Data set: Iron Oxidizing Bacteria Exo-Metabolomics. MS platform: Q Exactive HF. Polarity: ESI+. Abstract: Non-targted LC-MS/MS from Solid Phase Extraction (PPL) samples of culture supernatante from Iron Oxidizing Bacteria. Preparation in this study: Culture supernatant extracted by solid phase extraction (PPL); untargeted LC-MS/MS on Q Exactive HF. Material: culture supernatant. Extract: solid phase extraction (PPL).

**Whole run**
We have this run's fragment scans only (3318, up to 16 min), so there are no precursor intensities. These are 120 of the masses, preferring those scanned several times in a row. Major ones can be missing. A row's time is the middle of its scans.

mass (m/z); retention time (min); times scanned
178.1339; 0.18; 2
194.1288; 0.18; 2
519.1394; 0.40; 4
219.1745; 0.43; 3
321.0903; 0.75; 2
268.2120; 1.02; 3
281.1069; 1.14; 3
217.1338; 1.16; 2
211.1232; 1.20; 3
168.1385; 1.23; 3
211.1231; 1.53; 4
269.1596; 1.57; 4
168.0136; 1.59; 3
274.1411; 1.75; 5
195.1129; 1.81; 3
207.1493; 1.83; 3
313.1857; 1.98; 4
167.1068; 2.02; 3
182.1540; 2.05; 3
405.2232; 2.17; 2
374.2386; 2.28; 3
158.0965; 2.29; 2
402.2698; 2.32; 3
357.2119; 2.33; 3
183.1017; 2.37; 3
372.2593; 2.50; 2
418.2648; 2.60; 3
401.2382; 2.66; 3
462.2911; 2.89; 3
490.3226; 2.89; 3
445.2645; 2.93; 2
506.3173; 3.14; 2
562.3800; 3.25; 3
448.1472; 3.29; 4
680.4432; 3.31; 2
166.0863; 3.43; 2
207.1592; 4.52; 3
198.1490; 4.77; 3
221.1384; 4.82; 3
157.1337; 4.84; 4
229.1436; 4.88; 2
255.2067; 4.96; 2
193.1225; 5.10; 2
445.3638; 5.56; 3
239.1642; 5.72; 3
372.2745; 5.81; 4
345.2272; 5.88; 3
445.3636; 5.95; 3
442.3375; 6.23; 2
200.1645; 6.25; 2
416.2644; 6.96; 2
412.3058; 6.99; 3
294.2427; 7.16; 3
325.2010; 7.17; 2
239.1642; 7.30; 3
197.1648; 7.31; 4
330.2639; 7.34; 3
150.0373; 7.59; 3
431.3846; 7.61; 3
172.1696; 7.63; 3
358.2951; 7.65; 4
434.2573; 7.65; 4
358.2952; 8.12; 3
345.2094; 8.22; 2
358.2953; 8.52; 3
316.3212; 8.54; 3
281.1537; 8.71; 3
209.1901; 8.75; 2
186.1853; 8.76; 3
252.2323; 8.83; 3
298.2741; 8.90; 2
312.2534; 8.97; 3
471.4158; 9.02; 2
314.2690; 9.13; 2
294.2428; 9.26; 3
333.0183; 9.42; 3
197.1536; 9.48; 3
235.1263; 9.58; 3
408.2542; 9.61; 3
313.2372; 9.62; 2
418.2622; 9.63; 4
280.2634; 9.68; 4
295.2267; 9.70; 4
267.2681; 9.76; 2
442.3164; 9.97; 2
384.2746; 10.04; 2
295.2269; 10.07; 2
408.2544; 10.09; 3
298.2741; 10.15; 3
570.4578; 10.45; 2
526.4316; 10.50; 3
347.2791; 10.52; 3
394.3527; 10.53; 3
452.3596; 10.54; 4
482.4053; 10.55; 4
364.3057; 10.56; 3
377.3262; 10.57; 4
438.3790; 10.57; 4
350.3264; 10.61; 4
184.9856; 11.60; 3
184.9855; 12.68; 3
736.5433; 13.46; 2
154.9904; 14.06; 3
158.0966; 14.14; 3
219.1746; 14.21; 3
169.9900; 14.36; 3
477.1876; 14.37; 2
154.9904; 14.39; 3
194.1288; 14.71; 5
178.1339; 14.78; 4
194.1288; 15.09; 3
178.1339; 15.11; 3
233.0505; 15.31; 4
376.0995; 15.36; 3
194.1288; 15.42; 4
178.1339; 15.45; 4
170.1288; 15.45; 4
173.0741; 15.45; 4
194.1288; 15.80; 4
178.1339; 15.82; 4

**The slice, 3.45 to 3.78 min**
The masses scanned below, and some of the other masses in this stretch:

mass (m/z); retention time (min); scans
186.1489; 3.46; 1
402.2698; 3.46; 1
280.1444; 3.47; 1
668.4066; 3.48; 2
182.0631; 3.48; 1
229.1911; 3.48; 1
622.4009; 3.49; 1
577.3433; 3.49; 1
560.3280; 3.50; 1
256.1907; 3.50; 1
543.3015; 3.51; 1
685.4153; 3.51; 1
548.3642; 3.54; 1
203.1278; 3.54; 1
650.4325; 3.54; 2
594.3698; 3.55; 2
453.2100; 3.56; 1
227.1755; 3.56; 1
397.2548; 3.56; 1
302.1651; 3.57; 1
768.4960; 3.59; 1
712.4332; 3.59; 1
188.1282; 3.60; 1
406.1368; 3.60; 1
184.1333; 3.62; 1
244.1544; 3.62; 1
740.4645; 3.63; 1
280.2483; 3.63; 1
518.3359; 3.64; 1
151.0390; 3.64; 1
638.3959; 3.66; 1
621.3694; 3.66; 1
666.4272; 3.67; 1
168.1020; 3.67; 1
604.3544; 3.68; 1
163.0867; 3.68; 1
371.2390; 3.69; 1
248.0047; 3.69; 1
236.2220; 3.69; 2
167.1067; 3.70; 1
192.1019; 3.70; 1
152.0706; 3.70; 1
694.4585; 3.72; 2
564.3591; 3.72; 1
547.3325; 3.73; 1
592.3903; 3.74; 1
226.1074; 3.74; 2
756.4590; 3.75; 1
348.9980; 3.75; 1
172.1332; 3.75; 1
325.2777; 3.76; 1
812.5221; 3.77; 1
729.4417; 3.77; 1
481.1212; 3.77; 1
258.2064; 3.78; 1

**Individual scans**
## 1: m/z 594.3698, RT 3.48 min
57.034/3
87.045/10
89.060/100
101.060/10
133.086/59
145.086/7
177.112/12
Likely formula C25H52O14 ([M+NH4]+, ion C25H56NO14+). (p = 0.97). Class: Glycerolipids.
Candidates for C25H52O14 [M+NH4]+, with the chance of each: OCCOCCOCCOCCOCCOCCOCC(O)COCCOCCOCCOCCOCCO (in silico): 0.07 | OCCOCCOCCOCCOCCOCCOCCOCCOCCOCCOCCOCC(O)CO (in silico): 0.05 | COC(O)COCCOCCOCCOCCOCCOCCOCCOCCOCCOCCOCCO: 0.04 | OCCOCCOCCOCCOCCOCCOCCOCC(O)COCCOCCOCCOCCO (in silico): 0.03 | not listed: 0.81
Peak formulas, by exact mass: 177.112 C8H17O4+ | 145.086 C7H13O3+ | 133.086 C6H13O3+ | 101.060 C5H9O2+ | 89.060 C4H9O2+ | 87.045 C4H7O2+

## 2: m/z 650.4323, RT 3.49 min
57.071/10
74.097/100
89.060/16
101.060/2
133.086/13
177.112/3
Ion formula probably C29H64NO14+. (p = 0.61).
Peak formulas, by exact mass: 133.086 C6H13O3+ | 89.060 C4H9O2+ | 57.071 C4H9+

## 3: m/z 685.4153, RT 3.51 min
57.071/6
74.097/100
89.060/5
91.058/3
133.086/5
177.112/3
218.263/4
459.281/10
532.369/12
Fragments with one fitting formula: 133.086 C6H13O3+, 74.097 C4H12N+.

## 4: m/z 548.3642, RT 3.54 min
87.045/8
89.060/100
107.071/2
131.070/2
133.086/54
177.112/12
Likely formula C24H50O12 ([M+NH4]+, ion C24H54NO12+). (p = 0.95). Class: Organooxygen compounds.
Candidates for C24H50O12 [M+NH4]+, with the chance of each: CCOCCOCCOCCOCCOCCOCCOCCOCCOCCOCCOCCO (in silico): 0.13 | not listed: 0.87
Peak formulas, by exact mass: 177.112 C8H17O4+ | 133.086 C6H13O3+ | 89.060 C4H9O2+ | 87.045 C4H7O2+

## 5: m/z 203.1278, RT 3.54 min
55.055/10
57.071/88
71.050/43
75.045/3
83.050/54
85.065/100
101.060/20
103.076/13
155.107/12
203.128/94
Ion formula C10H19O4+; adduct and structure open. (p = 1.00).
Peak formulas, by exact mass: 203.128 C10H19O4+ precursor | 155.107 C9H15O2+ (CH4O2 lost) | 103.076 C5H11O2+ | 101.060 C5H9O2+ | 85.065 C5H9O+ | 83.050 C5H7O+ | 71.050 C4H7O+ | 57.071 C4H9+ | 55.055 C4H7+

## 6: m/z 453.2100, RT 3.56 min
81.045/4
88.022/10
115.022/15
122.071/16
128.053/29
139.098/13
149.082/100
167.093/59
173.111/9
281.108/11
Fragments with one fitting formula: 167.093 C7H11N4O+, 149.082 C7H9N4+, 139.098 C6H11N4+, 122.071 C6H8N3+.

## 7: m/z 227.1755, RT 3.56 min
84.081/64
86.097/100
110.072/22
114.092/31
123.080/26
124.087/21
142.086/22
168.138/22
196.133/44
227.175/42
Ion formula probably C12H23N2O2+. (p = 0.83).
Peak formulas, by exact mass: 227.175 C12H23N2O2+ precursor | 196.133 C11H18NO2+ (CH5N lost) | 168.138 C10H18NO+ (C2H5NO lost) | 142.086 C7H12NO2+ (C5H11N lost) | 114.092 C6H12NO+ | 86.097 C5H12N+ | 84.081 C5H10N+

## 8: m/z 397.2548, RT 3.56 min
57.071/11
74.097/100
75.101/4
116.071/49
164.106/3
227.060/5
Fragments with one fitting formula: 116.071 C5H10NO2+, 74.097 C4H12N+.

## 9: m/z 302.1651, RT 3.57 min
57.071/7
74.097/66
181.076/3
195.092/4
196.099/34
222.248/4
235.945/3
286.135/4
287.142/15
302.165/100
Likely formula C20H19N3 ([M+H]+, ion C20H20N3+). (p = 0.78).
Peak formulas, by exact mass: 302.165 C20H20N3+ precursor | 287.142 C19H17N3+• | 286.135 C19H16N3+ (CH4 lost) | 196.099 C13H12N2+• | 195.092 C13H11N2+ | 74.097 C4H12N+ | 57.071 C4H9+

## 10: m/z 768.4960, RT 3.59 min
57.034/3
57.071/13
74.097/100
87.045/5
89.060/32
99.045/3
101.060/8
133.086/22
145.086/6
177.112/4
Fragments with one fitting formula: 133.086 C6H13O3+, 101.060 C5H9O2+, 89.060 C4H9O2+, 74.097 C4H12N+.

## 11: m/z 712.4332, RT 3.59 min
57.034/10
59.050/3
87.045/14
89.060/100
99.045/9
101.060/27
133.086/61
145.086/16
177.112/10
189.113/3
Fragments with one fitting formula: 145.086 C7H13O3+, 133.086 C6H13O3+, 101.060 C5H9O2+, 99.045 C5H7O2+, 89.060 C4H9O2+, 87.045 C4H7O2+.

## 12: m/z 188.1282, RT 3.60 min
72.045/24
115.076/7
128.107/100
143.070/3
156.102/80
Ion formula C9H18NO3+; adduct and structure open. (p = 0.99).
Peak formulas, by exact mass: 156.102 C8H14NO2+ (CH4O lost) | 128.107 C7H14NO+ (C2H4O2 lost) | 115.076 C6H11O2+ (C3H7NO lost) | 72.045 C3H6NO+

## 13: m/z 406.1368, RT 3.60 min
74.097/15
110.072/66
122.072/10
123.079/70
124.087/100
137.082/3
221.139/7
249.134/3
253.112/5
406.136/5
Fragments with one fitting formula: 124.087 C6H10N3+, 122.072 C6H8N3+, 110.072 C5H8N3+, 74.097 C4H12N+.

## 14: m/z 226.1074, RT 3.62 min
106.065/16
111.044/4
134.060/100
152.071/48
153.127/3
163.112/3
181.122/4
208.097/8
Likely formula C11H15NO4 ([M+H]+, ion C11H16NO4+). (p = 0.99).
Peak formulas, by exact mass: 208.097 C11H14NO3+ (H2O lost) | 152.071 C8H10NO2+ (C3H6O2 lost) | 134.060 C8H8NO+ (C3H8O3 lost) | 106.065 C7H8N+

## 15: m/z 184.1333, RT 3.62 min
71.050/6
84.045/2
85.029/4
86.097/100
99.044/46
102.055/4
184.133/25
Ion formula C10H18NO2+; adduct and structure open. (p = 1.00).
Peak formulas, by exact mass: 184.133 C10H18NO2+ precursor | 99.044 C5H7O2+ (C5H11N lost) | 86.097 C5H12N+ (C5H6O2 lost) | 71.050 C4H7O+

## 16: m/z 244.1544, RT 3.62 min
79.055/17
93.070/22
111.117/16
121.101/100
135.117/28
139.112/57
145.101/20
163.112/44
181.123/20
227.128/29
Ion formula C12H22NO4+; adduct and structure open. (p = 0.99).
Peak formulas, by exact mass: 227.128 C12H19O4+ (NH3 lost) | 181.123 C11H17O2+ (CH5NO2 lost) | 163.112 C11H15O+ | 145.101 C11H13+ | 139.112 C9H15O+ | 135.117 C10H15+ | 121.101 C9H13+ | 111.117 C8H15+ | 93.070 C7H9+ | 79.055 C6H7+

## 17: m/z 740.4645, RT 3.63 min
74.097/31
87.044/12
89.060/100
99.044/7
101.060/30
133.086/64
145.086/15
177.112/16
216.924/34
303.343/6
Ion formula probably C32H70NO17+. (p = 0.85).
Peak formulas, by exact mass: 177.112 C8H17O4+ | 145.086 C7H13O3+ | 133.086 C6H13O3+ | 101.060 C5H9O2+ | 99.044 C5H7O2+ | 89.060 C4H9O2+ | 87.044 C4H7O2+

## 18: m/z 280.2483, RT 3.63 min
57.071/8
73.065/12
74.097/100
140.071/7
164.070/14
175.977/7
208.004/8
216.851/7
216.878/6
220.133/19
Fragments with one fitting formula: 74.097 C4H12N+, 73.065 C4H9O+, 57.071 C4H9+.

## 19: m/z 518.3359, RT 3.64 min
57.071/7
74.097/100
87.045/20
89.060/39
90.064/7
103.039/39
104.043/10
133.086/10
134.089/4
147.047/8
Fragments with one fitting formula: 103.039 C4H7O3+, 89.060 C4H9O2+, 87.045 C4H7O2+, 74.097 C4H12N+.

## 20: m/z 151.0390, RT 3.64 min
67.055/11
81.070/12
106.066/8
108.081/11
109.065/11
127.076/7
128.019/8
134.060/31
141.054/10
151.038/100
Ion formula C8H7O3+; adduct and structure open.

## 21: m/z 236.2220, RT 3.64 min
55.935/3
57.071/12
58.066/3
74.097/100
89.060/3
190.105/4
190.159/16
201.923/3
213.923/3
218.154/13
Fragments with one fitting formula: 74.097 C4H12N+.

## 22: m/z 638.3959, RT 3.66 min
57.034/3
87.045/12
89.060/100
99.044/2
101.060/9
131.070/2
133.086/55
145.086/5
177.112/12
Likely formula C27H56O15 ([M+NH4]+, ion C27H60NO15+). (p = 0.96). Class: Glycerolipids.
Candidates for C27H56O15 [M+NH4]+, with the chance of each: OCCOCCOCCOCCOCCOCCOCCOCCOCCOCCOCCOCOCCOCCO: 0.11 | OCCOCCOCCOCCOCCOCCOCC(O)COCCOCCOCCOCCOCCOCCO (in silico): 0.10 | not listed: 0.79
Peak formulas, by exact mass: 177.112 C8H17O4+ | 145.086 C7H13O3+ | 133.086 C6H13O3+ | 101.060 C5H9O2+ | 89.060 C4H9O2+ | 87.045 C4H7O2+

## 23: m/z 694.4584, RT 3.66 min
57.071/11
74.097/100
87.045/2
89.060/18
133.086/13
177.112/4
Fragments with one fitting formula: 133.086 C6H13O3+, 89.060 C4H9O2+, 74.097 C4H12N+.

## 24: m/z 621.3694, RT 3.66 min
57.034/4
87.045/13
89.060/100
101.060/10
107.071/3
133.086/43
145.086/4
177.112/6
Elutes with scan 22, and the two masses fit one molecule, C27H56O15, as [M+NH4]+ there and [M+H]+ here. The ion is then C27H57O15+.
Peak formulas, by exact mass: 177.112 C8H17O4+ | 145.086 C7H13O3+ | 133.086 C6H13O3+ | 101.060 C5H9O2+ | 89.060 C4H9O2+ | 87.045 C4H7O2+

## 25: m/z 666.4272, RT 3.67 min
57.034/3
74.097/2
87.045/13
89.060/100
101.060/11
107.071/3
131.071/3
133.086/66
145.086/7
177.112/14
Likely formula C29H60O15 ([M+NH4]+, ion C29H64NO15+). (p = 0.82). Class: Organooxygen compounds.
Candidates for C29H60O15 [M+NH4]+, with the chance of each: COCCOCCOCCOCCOCCOCCOCCOCCOCCOCCOCCOCCOCCOCCO: 0.16 | OCCOCCOCCOCCOCCOCCOCCCOCCOCCOCCOCCOCCOCCOCCO (in silico): 0.06 | not listed: 0.78
Peak formulas, by exact mass: 177.112 C8H17O4+ | 145.086 C7H13O3+ | 133.086 C6H13O3+ | 101.060 C5H9O2+ | 89.060 C4H9O2+ | 87.045 C4H7O2+

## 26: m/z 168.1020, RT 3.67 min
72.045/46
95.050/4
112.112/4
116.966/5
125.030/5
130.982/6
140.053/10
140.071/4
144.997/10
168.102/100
Likely formula C9H13NO2 ([M+H]+, ion C9H14NO2+). (p = 0.94).
Peak formulas, by exact mass: 168.102 C9H14NO2+ precursor | 140.071 C7H10NO2+ (C2H4 lost) | 112.112 C7H14N+ (C2O2 lost) | 95.050 C6H7O+ (C3H7NO lost) | 72.045 C3H6NO+ (C6H8O lost)

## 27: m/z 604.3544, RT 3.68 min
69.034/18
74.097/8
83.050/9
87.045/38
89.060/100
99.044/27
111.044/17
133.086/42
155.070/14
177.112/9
Likely formula C26H50O14 ([M+NH4]+, ion C26H54NO14+). (p = 0.95).
Peak formulas, by exact mass: 177.112 C8H17O4+ | 155.070 C8H11O3+ | 133.086 C6H13O3+ | 111.044 C6H7O2+ | 99.044 C5H7O2+ | 89.060 C4H9O2+ | 87.045 C4H7O2+ | 83.050 C5H7O+ | 69.034 C4H5O+

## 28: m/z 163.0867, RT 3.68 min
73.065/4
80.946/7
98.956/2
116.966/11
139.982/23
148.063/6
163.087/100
Ion formula probably C9H11N2O+.

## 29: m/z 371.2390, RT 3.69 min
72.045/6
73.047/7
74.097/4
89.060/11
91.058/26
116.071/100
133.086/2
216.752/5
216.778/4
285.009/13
Formula candidates: C15H35N2O8+ 0.17. Fragments with one fitting formula: 116.071 C5H10NO2+, 89.060 C4H9O2+, 72.045 C3H6NO+.

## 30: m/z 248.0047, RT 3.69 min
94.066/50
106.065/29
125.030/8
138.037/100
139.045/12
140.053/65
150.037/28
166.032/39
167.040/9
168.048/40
Likely formula C8H9NO4S2 ([M+H]+, ion C8H10NO4S2+). (p = 0.75).
Candidates for C8H9NO4S2 [M+H]+, with the chance of each: CN(C=O)c1ccccc1SS(=O)(=O)O (in silico): 0.12 | not listed: 0.88
Peak formulas, by exact mass: 168.048 C8H10NOS+ (SO3 lost) | 166.032 C8H8NOS+ (H2O3S lost) | 150.037 C8H8NS+ (H2O4S lost) | 140.053 C7H10NS+ | 139.045 C7H9NS+• | 138.037 C7H8NS+ | 106.065 C7H8N+ | 94.066 C6H8N+

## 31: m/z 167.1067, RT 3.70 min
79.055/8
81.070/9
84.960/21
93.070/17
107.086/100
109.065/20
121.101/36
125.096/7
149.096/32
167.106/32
Ion formula C10H15O2+; adduct and structure open. (p = 1.00).
Peak formulas, by exact mass: 167.106 C10H15O2+ precursor | 149.096 C10H13O+ (H2O lost) | 125.096 C8H13O+ (C2H2O lost) | 121.101 C9H13+ (CH2O2 lost) | 109.065 C7H9O+ (C3H6O lost) | 107.086 C8H11+ (C2H4O2 lost) | 93.070 C7H9+ (C3H6O2 lost) | 81.070 C6H9+ (C4H6O2 lost) | 79.055 C6H7+ (C4H8O2 lost)

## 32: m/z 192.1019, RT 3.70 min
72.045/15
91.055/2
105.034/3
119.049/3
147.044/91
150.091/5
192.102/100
Ion formula C11H14NO2+; adduct and structure open. (p = 1.00).
Peak formulas, by exact mass: 192.102 C11H14NO2+ precursor | 150.091 C9H12NO+ (C2H2O lost) | 147.044 C9H7O2+ (C2H7N lost) | 72.045 C3H6NO+

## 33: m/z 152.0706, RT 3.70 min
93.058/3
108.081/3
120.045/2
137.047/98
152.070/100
Likely 4-(Methylamino)benzoic acid, CNc1ccc(C(=O)O)cc1 (C8H9NO2, [M+H]+). (p = 0.75). Class: Benzene and substituted derivatives.
Candidates for C8H9NO2 [M+H]+, with the chance of each: 4-(Methylamino)benzoic acid, CNc1ccc(C(=O)O)cc1: 0.75 | not listed: 0.25
Peak formulas, by exact mass: 152.070 C8H10NO2+ precursor | 137.047 C7H7NO2+•

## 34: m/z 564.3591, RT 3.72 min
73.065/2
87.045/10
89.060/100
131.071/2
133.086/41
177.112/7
C24H50O13, [M+NH4]+: dodecaethylene glycol or an isomer (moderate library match). O(CCOCCOCCOCCOCCO)CCOCCOCCOCCOCCOCCOCCO. Compound class: Organic oxygen compounds / Organooxygen compounds.
Peak formulas, by exact mass: 177.112 C8H17O4+ | 133.086 C6H13O3+ | 131.071 C6H11O3+ | 89.060 C4H9O2+ | 87.045 C4H7O2+ | 73.065 C4H9O+

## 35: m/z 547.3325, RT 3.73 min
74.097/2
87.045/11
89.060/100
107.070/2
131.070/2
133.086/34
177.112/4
Comes out with scan 34, and together they fit one molecule, C24H50O13, as [M+NH4]+ there and [M+H]+ here. Likely dodecaethylene glycol, OCCOCCOCCOCCOCCOCCOCCOCCOCCOCCOCCOCCO (C24H50O13, [M+H]+). (p = 0.84). Class: Organooxygen compounds.
Candidates for C24H50O13 [M+H]+, with the chance of each: dodecaethylene glycol, OCCOCCOCCOCCOCCOCCOCCOCCOCCOCCOCCOCCO: 0.84 | not listed: 0.16
Peak formulas, by exact mass: 133.086 C6H13O3+ | 89.060 C4H9O2+ | 87.045 C4H7O2+

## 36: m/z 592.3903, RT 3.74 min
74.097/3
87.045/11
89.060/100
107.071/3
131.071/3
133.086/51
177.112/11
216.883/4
Likely formula C26H54O13 ([M+NH4]+, ion C26H58NO13+). (p = 0.76). Class: Organooxygen compounds.
Candidates for C26H54O13 [M+NH4]+, with the chance of each: CCOCCOCCOCCOCCOCCOCCOCCOCCOCCOCCOCCOCCO: 0.43 | OCCOCCOCCOCCOCCOCCCCOCCOCCOCCOCCOCCOCCO: 0.05 | not listed: 0.52
Peak formulas, by exact mass: 177.112 C8H17O4+ | 133.086 C6H13O3+ | 89.060 C4H9O2+ | 87.045 C4H7O2+

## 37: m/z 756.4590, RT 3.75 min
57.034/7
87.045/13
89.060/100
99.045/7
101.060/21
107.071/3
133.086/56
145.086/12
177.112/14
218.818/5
Fragments with one fitting formula: 145.086 C7H13O3+, 133.086 C6H13O3+, 101.060 C5H9O2+, 99.045 C5H7O2+, 89.060 C4H9O2+, 87.045 C4H7O2+.

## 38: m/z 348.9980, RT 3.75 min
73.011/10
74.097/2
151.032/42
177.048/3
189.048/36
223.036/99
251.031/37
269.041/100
Likely formula C11H12N2O5S3 ([M+H]+, ion C11H13N2O5S3+). (p = 0.96). Class: Carboxylic acids and derivatives.
Peak formulas, by exact mass: 269.041 C11H13N2O2S2+ (SO3 lost) | 251.031 C11H11N2OS2+ (H2O4S lost) | 223.036 C10H11N2S2+ | 189.048 C10H9N2S+ | 151.032 C7H7N2S+ | 73.011 C3H5S+

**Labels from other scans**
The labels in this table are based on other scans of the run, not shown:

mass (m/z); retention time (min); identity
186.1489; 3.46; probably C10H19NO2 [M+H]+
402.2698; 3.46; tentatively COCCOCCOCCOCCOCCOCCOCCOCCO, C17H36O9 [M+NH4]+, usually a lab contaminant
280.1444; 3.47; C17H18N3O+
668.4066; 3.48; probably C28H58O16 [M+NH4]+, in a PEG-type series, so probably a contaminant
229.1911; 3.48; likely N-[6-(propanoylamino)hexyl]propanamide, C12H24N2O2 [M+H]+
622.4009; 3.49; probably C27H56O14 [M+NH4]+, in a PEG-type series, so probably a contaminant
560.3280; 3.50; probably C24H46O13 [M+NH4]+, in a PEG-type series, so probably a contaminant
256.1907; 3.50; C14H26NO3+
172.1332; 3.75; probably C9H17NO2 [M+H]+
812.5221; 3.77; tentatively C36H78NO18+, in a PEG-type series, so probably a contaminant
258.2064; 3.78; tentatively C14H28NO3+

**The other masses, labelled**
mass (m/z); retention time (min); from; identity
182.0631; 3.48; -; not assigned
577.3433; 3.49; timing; probably [M+H]+ of the molecule that gives 594.3698 (C25H52O14), in a PEG-type series, so probably a contaminant
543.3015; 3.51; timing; probably [M+H]+ of the molecule that gives 560.3280 (C24H46O13), in a PEG-type series, so probably a contaminant
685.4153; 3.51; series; probably an ethoxylated polymer, one of a series with steps of C2H4O
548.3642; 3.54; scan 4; probably C24H50O12 [M+NH4]+, in a PEG-type series, so probably a contaminant
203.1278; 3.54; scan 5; C10H19O4+
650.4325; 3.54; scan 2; tentatively C29H64NO14+, in a PEG-type series, so probably a contaminant
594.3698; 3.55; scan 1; probably C25H52O14 [M+NH4]+, in a PEG-type series, so probably a contaminant
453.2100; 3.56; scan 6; not assigned
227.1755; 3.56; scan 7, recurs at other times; tentatively C12H23N2O2+ (perhaps background, or a peak's tail)
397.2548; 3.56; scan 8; not assigned
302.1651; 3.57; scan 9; probably C20H19N3 [M+H]+
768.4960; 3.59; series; probably an ethoxylated polymer, one of a series with steps of C2H4O
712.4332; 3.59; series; probably an ethoxylated polymer, one of a series with steps of C2H4O
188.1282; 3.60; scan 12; C9H18NO3+
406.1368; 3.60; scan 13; not assigned
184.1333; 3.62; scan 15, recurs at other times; C10H18NO2+ (perhaps background, or a peak's tail)
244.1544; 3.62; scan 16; C12H22NO4+
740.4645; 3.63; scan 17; tentatively C32H70NO17+
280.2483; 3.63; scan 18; not assigned
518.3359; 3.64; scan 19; not assigned
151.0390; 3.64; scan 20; probably C8H7O3+
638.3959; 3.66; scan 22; probably C27H56O15 [M+NH4]+
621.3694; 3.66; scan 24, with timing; probably [M+H]+ of the molecule that gives 638.3959 (C27H56O15)
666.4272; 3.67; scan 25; probably C29H60O15 [M+NH4]+, in a PEG-type series, so probably a contaminant
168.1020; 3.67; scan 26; probably C9H13NO2 [M+H]+
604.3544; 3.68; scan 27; probably C26H50O14 [M+NH4]+, in a PEG-type series, so probably a contaminant
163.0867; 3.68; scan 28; tentatively C9H11N2O+
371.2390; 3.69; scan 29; not assigned
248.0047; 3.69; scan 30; probably C8H9NO4S2 [M+H]+
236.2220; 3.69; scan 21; not assigned
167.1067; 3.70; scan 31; C10H15O2+
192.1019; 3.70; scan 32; C11H14NO2+
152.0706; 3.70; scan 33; likely 4-(Methylamino)benzoic acid, C8H9NO2 [M+H]+
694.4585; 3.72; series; probably an ethoxylated polymer, one of a series with steps of C2H4O
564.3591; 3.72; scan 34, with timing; probably [M+NH4]+ of the molecule that gives 547.3325 (likely dodecaethylene glycol), usually a lab contaminant
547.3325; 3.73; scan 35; likely dodecaethylene glycol, C24H50O13 [M+H]+, usually a lab contaminant
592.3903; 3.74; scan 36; probably C26H54O13 [M+NH4]+
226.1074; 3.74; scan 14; probably C11H15NO4 [M+H]+
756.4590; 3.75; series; probably an ethoxylated polymer, one of a series with steps of C2H4O
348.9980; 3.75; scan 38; probably C11H12N2O5S3 [M+H]+
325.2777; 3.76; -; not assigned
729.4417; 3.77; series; probably an ethoxylated polymer, one of a series with steps of C2H4O
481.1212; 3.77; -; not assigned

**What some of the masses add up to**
- At 3.50 min, 2 masses probably come from one molecule, C24H46O13, in a PEG-type series, so probably a contaminant: 560.3280 [M+NH4]+ and 543.3015 [M+H]+.
- At 3.55 min, 2 masses probably come from one molecule, C25H52O14, in a PEG-type series, so probably a contaminant: 594.3698 [M+NH4]+ and 577.3433 [M+H]+.
- At 3.66 min, 2 masses probably come from one molecule, C27H56O15: 638.3959 [M+NH4]+ and 621.3694 [M+H]+.
- At 3.73 min, 2 masses probably come from one molecule, likely dodecaethylene glycol (C24H50O13), usually a lab contaminant: 547.3325 [M+H]+ and 564.3591 [M+NH4]+.